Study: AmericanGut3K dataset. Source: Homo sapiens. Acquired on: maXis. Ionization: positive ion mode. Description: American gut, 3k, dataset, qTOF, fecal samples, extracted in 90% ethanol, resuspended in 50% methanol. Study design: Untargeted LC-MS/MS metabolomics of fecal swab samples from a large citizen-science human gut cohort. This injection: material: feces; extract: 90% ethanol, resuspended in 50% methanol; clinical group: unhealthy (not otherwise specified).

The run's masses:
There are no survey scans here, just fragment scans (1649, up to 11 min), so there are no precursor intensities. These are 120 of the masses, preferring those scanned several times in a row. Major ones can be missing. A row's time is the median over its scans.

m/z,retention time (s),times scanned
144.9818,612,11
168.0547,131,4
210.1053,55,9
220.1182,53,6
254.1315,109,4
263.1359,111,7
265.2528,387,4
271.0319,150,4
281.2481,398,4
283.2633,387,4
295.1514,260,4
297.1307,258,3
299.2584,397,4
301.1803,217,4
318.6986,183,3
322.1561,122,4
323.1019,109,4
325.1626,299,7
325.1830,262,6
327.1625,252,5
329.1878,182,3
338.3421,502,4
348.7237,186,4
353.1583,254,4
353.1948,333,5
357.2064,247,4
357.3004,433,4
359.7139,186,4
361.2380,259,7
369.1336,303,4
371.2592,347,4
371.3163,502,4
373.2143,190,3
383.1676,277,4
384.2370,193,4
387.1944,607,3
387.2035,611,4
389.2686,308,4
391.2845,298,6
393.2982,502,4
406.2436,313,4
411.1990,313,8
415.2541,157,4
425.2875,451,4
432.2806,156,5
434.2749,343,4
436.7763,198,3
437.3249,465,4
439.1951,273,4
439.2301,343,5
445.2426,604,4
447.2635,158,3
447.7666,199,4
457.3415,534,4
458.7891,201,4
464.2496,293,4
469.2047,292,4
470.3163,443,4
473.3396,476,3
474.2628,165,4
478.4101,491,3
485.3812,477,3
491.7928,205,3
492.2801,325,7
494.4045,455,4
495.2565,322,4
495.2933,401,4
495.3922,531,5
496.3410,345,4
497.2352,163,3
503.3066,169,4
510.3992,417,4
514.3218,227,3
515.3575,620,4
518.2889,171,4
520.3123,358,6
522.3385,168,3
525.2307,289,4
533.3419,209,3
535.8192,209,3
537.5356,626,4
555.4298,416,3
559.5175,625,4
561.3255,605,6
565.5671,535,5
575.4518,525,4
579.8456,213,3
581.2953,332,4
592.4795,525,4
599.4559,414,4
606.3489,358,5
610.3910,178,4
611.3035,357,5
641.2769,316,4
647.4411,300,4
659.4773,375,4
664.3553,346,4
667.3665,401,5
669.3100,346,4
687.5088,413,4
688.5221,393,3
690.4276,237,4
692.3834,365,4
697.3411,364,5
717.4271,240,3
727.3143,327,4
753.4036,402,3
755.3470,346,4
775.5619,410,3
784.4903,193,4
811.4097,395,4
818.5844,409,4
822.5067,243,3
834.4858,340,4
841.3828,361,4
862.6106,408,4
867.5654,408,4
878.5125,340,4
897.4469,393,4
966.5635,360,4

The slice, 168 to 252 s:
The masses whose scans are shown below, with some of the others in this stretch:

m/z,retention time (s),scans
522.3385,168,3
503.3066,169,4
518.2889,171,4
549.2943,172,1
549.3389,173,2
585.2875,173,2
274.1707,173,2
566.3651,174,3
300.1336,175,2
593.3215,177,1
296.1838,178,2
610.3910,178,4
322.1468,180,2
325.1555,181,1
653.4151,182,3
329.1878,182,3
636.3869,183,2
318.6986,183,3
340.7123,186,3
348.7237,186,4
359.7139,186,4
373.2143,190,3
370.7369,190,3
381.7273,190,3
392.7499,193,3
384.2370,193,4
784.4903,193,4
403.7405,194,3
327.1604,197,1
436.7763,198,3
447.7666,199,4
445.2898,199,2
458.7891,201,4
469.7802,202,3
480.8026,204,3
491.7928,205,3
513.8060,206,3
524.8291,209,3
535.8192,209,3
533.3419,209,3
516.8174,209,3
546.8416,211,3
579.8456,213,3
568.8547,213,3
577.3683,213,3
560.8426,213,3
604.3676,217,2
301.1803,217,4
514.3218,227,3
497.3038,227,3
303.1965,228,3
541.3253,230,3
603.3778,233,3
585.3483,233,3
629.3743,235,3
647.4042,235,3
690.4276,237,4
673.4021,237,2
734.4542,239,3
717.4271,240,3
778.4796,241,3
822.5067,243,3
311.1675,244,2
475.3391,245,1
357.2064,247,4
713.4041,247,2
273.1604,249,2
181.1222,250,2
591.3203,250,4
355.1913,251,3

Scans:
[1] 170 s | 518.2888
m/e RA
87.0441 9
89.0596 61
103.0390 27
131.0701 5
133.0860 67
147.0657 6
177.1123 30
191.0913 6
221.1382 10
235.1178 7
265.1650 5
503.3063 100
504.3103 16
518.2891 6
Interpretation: Fragments with one fitting formula: 103.0390 C4H7O3+, 89.0596 C4H9O2+, 87.0441 C4H7O2+.

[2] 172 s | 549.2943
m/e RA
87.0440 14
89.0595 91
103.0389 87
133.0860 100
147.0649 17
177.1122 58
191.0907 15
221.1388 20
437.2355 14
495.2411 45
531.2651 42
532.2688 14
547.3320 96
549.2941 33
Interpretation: Fragments with one fitting formula: 103.0389 C4H7O3+, 89.0595 C4H9O2+, 87.0440 C4H7O2+.

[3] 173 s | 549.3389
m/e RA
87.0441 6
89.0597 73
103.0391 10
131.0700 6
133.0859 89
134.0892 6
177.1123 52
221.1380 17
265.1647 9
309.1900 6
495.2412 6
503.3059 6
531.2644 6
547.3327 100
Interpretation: Fragments with one fitting formula: 103.0391 C4H7O3+, 89.0597 C4H9O2+, 87.0441 C4H7O2+.

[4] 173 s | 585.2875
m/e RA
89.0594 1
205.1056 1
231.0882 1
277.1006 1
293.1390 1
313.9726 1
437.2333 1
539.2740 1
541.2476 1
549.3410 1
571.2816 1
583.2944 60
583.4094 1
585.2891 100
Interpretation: Ion formula probably C24H50KO13+. A better scan would help confirm this.

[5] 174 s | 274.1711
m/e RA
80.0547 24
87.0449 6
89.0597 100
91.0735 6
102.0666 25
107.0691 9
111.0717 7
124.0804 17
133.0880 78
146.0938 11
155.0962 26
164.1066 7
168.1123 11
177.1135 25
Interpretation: Fragments with one fitting formula: 107.0691 C4H11O3+.

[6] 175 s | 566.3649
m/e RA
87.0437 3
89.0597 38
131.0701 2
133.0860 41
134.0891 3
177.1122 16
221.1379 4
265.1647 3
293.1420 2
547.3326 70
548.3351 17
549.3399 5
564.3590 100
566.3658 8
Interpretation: Fragments with one fitting formula: 89.0597 C4H9O2+.

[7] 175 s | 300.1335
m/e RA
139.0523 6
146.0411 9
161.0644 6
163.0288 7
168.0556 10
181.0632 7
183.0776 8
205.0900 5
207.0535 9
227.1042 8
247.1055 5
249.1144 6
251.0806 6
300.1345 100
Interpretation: Ion formula probably C16H18N3O3+. A better scan would help confirm this.
Peak formulas, by exact mass:
  168.0556 = C10H6N3+ (loss of C6H12O3)
  181.0632 = C11H7N3+•
  183.0776 = C11H9N3+•
  227.1042 = C13H13N3O+•
  251.0806 = C15H11N2O2+
  300.1345 = C16H18N3O3+ (precursor)

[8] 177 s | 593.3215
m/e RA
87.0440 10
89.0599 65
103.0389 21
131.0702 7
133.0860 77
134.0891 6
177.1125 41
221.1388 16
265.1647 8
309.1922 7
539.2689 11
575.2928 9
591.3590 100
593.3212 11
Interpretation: Fragments with one fitting formula: 131.0702 C6H11O3+, 103.0389 C4H7O3+, 89.0599 C4H9O2+, 87.0440 C4H7O2+.

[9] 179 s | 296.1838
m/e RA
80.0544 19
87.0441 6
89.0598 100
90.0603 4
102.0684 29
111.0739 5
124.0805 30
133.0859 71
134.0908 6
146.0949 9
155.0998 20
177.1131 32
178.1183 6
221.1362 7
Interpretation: Ion formula probably C16H26NO4+. A better scan would help confirm this.
Peak formulas, by exact mass:
  87.0441 = C4H7O2+

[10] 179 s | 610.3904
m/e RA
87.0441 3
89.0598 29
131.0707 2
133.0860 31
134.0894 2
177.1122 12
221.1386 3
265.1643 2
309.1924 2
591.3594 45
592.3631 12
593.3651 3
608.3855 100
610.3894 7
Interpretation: Fragments with one fitting formula: 89.0598 C4H9O2+.

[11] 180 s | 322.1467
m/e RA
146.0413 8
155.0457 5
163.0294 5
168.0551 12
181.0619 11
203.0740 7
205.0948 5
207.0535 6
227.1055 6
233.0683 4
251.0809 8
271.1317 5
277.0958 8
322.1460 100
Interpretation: No confident match or formula.

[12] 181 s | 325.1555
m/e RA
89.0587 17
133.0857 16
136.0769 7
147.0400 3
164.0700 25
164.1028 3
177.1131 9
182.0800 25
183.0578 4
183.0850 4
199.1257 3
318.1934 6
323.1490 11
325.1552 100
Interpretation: Ion formula probably C19H21N2O3+.
Peak formulas, by exact mass:
  164.0700 = C9H10NO2+ (loss of C10H11NO)
  182.0800 = C9H12NO3+ (loss of C10H9N)
  325.1552 = C19H21N2O3+ (precursor)

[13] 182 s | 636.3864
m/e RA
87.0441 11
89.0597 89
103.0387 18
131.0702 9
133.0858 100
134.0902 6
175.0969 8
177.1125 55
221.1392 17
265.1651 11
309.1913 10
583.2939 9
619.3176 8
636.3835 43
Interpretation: Fragments with one fitting formula: 103.0387 C4H7O3+, 89.0597 C4H9O2+, 87.0441 C4H7O2+.

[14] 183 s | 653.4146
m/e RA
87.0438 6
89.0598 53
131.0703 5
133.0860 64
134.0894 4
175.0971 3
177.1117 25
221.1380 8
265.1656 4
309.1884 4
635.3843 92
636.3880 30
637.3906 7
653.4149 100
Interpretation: Fragments with one fitting formula: 131.0703 C6H11O3+, 89.0598 C4H9O2+, 87.0438 C4H7O2+.

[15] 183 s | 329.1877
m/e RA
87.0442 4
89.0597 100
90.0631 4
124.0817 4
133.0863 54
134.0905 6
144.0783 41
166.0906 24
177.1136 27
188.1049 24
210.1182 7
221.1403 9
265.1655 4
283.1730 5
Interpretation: Ion formula probably C19H25N2O3+. A better scan would help confirm this.
Peak formulas, by exact mass:
  87.0442 = C4H7O2+

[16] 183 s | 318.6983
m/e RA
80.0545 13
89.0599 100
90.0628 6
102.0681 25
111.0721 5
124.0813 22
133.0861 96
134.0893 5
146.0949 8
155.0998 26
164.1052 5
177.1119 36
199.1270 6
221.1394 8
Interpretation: Fragments with one fitting formula: 89.0599 C4H9O2+.

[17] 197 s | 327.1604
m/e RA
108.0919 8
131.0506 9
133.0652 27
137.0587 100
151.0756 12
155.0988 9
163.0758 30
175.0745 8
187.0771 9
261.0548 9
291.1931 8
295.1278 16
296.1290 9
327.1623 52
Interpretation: No confident match or formula.

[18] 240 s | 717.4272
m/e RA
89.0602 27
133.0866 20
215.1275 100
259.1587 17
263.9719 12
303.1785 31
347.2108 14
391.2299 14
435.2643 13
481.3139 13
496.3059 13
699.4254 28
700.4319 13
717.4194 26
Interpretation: Likely formula C33H64O16 ([M+H]+, ion C33H65O16+). A better scan would help confirm this.
Peak formulas, by exact mass:
  89.0602 = C4H9O2+
  215.1275 = C11H19O4+
  303.1785 = C15H27O6+
  391.2299 = C19H35O8+
  717.4194 = C33H65O16+ (precursor)
Ranked candidates for C33H64O16 [M+H]+:
  O=C(O)CCCCCCCC(=O)OCCOCCOCCOCCOCCOCCOCCOCCOCCOCCOCCOCCO (in silico) 7%
  O=C(CCCCCCCC(=O)OCCOCCOCCOCCOCCOCCO)OCCOCCOCCOCCOCCOCCO (in silico) 3%
  something else 90%

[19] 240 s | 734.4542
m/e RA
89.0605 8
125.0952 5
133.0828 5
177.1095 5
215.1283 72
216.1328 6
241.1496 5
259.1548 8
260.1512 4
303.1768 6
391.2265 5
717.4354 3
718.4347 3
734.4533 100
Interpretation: Elutes with scan 18, and together they fit one molecule, C33H64O16, as [M+H]+ there and [M+NH4]+ here. So this ion is probably C33H68NO16+.
Peak formulas, by exact mass:
  89.0605 = C4H9O2+
  125.0952 = C8H13O+
  215.1283 = C11H19O4+
  259.1548 = C13H23O5+
  391.2265 = C26H31O3+
  734.4533 = C33H68NO16+ (precursor)
Ranked candidates for C33H64O16 [M+NH4]+:
  O=C(O)CCCCCCCC(=O)OCCOCCOCCOCCOCCOCCOCCOCCOCCOCCOCCOCCO (in silico) 19%
  something else 81%

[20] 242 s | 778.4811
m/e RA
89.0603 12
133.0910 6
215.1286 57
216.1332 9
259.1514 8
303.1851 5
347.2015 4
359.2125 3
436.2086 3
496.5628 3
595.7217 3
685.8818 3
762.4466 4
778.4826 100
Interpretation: Likely formula C35H68O17 ([M+NH4]+, ion C35H72NO17+). A better scan would help confirm this.
Peak formulas, by exact mass:
  89.0603 = C4H9O2+
  215.1286 = C11H19O4+
  347.2015 = C24H27O2+
  762.4466 = C34H68NO17+ (loss of CH4)
  778.4826 = C35H72NO17+ (precursor)
Ranked candidates for C35H68O17 [M+NH4]+:
  O=C(O)CCCCCCCC(=O)OCCOCCOCCOCCOCCOCCOCCOCCOCCOCCOCCOCCOCCO (in silico) 19%
  something else 81%

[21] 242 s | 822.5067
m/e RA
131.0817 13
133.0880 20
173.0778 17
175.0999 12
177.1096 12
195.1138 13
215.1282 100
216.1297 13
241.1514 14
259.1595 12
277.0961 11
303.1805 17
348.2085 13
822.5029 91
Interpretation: Composition C37H76NO18+; not identified further. A better scan would help confirm this.
Peak formulas, by exact mass:
  175.0999 = C11H13NO+•
  215.1282 = C11H19O4+
  303.1805 = C15H27O6+
  348.2085 = C24H28O2+•
  822.5029 = C37H76NO18+ (precursor)

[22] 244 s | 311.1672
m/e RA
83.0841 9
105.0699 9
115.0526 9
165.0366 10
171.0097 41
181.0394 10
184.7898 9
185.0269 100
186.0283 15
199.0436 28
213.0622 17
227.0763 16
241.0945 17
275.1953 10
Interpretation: Ion formula probably C17H27O3S+.
Peak formulas, by exact mass:
  105.0699 = C8H9+
  165.0366 = C9H9OS+ (loss of C8H18O2)
  171.0097 = C7H7O3S+ (loss of C10H20)
  185.0269 = C8H9O3S+ (loss of C9H18)
Ranked candidates for C17H26O3S [M+H]+:
  4-methyl-2-(5-methylnon-8-en-3-yl)benzenesulfonic acid, C=CCCC(C)CC(CC)c1cc(C)ccc1S(=O)(=O)O 19%
  Cc1ccc(S(=O)(=O)O)c(C2CC(C)CCC2C(C)C)c1 5%
  4-(2-ethyl-4-methyloct-7-enyl)benzenesulfonic acid, C=CCCC(C)CC(CC)Cc1ccc(S(=O)(=O)O)cc1 5%
  something else 71%

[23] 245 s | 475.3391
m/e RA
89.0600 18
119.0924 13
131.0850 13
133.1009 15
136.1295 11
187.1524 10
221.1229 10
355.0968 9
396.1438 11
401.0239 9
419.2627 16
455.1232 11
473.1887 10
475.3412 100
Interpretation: Ion formula probably C29H47O5+. A better scan would help confirm this.

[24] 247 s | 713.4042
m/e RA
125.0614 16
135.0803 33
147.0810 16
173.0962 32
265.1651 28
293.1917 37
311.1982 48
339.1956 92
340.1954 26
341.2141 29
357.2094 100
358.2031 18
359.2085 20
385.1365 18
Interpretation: Ion formula probably C44H57O8+. Another ion of the same compound would help confirm this.
Peak formulas, by exact mass:
  135.0803 = C9H11O+
  147.0810 = C10H11O+
  173.0962 = C12H13O+
  265.1651 = C12H25O6+
  311.1982 = C21H27O2+
  339.1956 = C22H27O3+
  341.2141 = C15H33O8+

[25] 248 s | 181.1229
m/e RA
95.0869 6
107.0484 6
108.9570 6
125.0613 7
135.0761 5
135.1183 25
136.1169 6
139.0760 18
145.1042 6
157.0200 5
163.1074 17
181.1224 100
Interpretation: Composition C11H17O2+; not identified further.

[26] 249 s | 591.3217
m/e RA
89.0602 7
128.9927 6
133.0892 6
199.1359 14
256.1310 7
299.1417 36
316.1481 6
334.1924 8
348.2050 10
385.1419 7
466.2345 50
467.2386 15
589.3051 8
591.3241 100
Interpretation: Fragments with one fitting formula: 89.0602 C4H9O2+.

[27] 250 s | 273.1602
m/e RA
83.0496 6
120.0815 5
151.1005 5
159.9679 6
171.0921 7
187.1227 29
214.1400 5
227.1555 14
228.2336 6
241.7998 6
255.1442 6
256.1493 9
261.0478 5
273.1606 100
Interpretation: Likely formula C16H20N2O2 ([M+H]+, ion C16H21N2O2+).

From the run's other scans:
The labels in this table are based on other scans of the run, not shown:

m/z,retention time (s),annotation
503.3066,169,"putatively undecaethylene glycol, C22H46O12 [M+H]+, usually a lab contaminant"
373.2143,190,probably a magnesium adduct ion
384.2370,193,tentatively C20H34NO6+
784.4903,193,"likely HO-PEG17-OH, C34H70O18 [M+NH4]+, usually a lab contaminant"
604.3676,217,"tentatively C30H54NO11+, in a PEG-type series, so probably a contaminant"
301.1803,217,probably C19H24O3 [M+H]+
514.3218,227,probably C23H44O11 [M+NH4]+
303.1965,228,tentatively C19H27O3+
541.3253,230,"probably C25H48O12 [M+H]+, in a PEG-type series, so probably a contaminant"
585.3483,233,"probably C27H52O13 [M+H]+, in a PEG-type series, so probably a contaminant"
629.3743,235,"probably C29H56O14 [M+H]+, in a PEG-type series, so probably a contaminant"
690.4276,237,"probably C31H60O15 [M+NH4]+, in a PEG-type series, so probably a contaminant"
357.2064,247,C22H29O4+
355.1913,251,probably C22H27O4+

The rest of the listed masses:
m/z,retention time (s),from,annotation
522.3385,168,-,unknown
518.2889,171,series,"likely a PEG-type polymer or detergent, in a series 44.026 Da apart in neutral mass"
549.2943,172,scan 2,unknown
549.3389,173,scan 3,unknown
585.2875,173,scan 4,tentatively C24H50KO13+
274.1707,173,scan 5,unknown
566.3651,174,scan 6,unknown
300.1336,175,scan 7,tentatively C16H18N3O3+
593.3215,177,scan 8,unknown
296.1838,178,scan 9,tentatively C16H26NO4+
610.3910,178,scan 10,unknown
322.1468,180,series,"likely a PEG-type polymer or detergent, in a series 44.026 Da apart in neutral mass"
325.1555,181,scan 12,tentatively C19H21N2O3+
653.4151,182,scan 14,unknown
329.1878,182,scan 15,tentatively C19H25N2O3+
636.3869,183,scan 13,unknown
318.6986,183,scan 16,unknown
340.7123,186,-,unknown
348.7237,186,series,"likely a PEG-type polymer or detergent, in a series 44.026 Da apart in neutral mass"
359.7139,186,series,"likely a PEG-type polymer or detergent, in a series 44.026 Da apart in neutral mass"
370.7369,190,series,"likely a PEG-type polymer or detergent, in a series 44.026 Da apart in neutral mass"
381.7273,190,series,"likely a PEG-type polymer or detergent, in a series 44.026 Da apart in neutral mass"
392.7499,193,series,"likely a PEG-type polymer or detergent, in a series 44.026 Da apart in neutral mass"
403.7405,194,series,"likely a PEG-type polymer or detergent, in a series 44.026 Da apart in neutral mass"
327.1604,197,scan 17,unknown
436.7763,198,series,"likely a PEG-type polymer or detergent, in a series 44.026 Da apart in neutral mass"
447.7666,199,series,"likely a PEG-type polymer or detergent, in a series 44.026 Da apart in neutral mass"
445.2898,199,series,"likely a PEG-type polymer or detergent, in a series 44.026 Da apart in neutral mass"
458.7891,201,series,"likely a PEG-type polymer or detergent, in a series 44.026 Da apart in neutral mass"
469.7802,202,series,"likely a PEG-type polymer or detergent, in a series 44.026 Da apart in neutral mass"
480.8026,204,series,"likely a PEG-type polymer or detergent, in a series 44.026 Da apart in neutral mass"
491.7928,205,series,"likely a PEG-type polymer or detergent, in a series 44.026 Da apart in neutral mass"
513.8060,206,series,"likely a PEG-type polymer or detergent, in a series 44.026 Da apart in neutral mass"
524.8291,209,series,"likely a PEG-type polymer or detergent, in a series 44.026 Da apart in neutral mass"
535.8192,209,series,"likely a PEG-type polymer or detergent, in a series 44.026 Da apart in neutral mass"
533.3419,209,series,"likely a PEG-type polymer or detergent, in a series 44.026 Da apart in neutral mass"
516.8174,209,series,"likely a PEG-type polymer or detergent, in a series 44.026 Da apart in neutral mass"
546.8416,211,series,"likely a PEG-type polymer or detergent, in a series 44.026 Da apart in neutral mass"
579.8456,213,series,"likely a PEG-type polymer or detergent, in a series 44.026 Da apart in neutral mass"
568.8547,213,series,"likely a PEG-type polymer or detergent, in a series 44.026 Da apart in neutral mass"
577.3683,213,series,"likely a PEG-type polymer or detergent, in a series 44.026 Da apart in neutral mass"
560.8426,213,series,"likely a PEG-type polymer or detergent, in a series 44.026 Da apart in neutral mass"
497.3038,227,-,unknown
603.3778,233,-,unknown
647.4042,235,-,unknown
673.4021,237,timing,"probably [M+H]+ of the molecule that gives 690.4276 (C31H60O15), in a PEG-type series, so probably a contaminant"
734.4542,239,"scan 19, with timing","probably [M+NH4]+ of the molecule that gives 717.4271 (C33H64O16), in a PEG-type series, so probably a contaminant"
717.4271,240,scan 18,"probably C33H64O16 [M+H]+, in a PEG-type series, so probably a contaminant"
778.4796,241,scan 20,"probably C35H68O17 [M+NH4]+, in a PEG-type series, so probably a contaminant"
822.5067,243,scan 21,"probably C37H76NO18+, in a PEG-type series, so probably a contaminant"
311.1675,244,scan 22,tentatively C17H27O3S+
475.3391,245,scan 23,tentatively C29H47O5+
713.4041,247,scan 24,tentatively C44H57O8+
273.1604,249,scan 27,probably C16H20N2O2 [M+H]+
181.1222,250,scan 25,probably C11H17O2+
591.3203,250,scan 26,unknown

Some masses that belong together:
- At 237 s, 2 masses probably come from one molecule, C31H60O15, in a PEG-type series, so probably a contaminant: 690.4276 [M+NH4]+ and 673.4021 [M+H]+.
- At 240 s, 2 masses probably come from one molecule, C33H64O16, in a PEG-type series, so probably a contaminant: 717.4271 [M+H]+ and 734.4542 [M+NH4]+.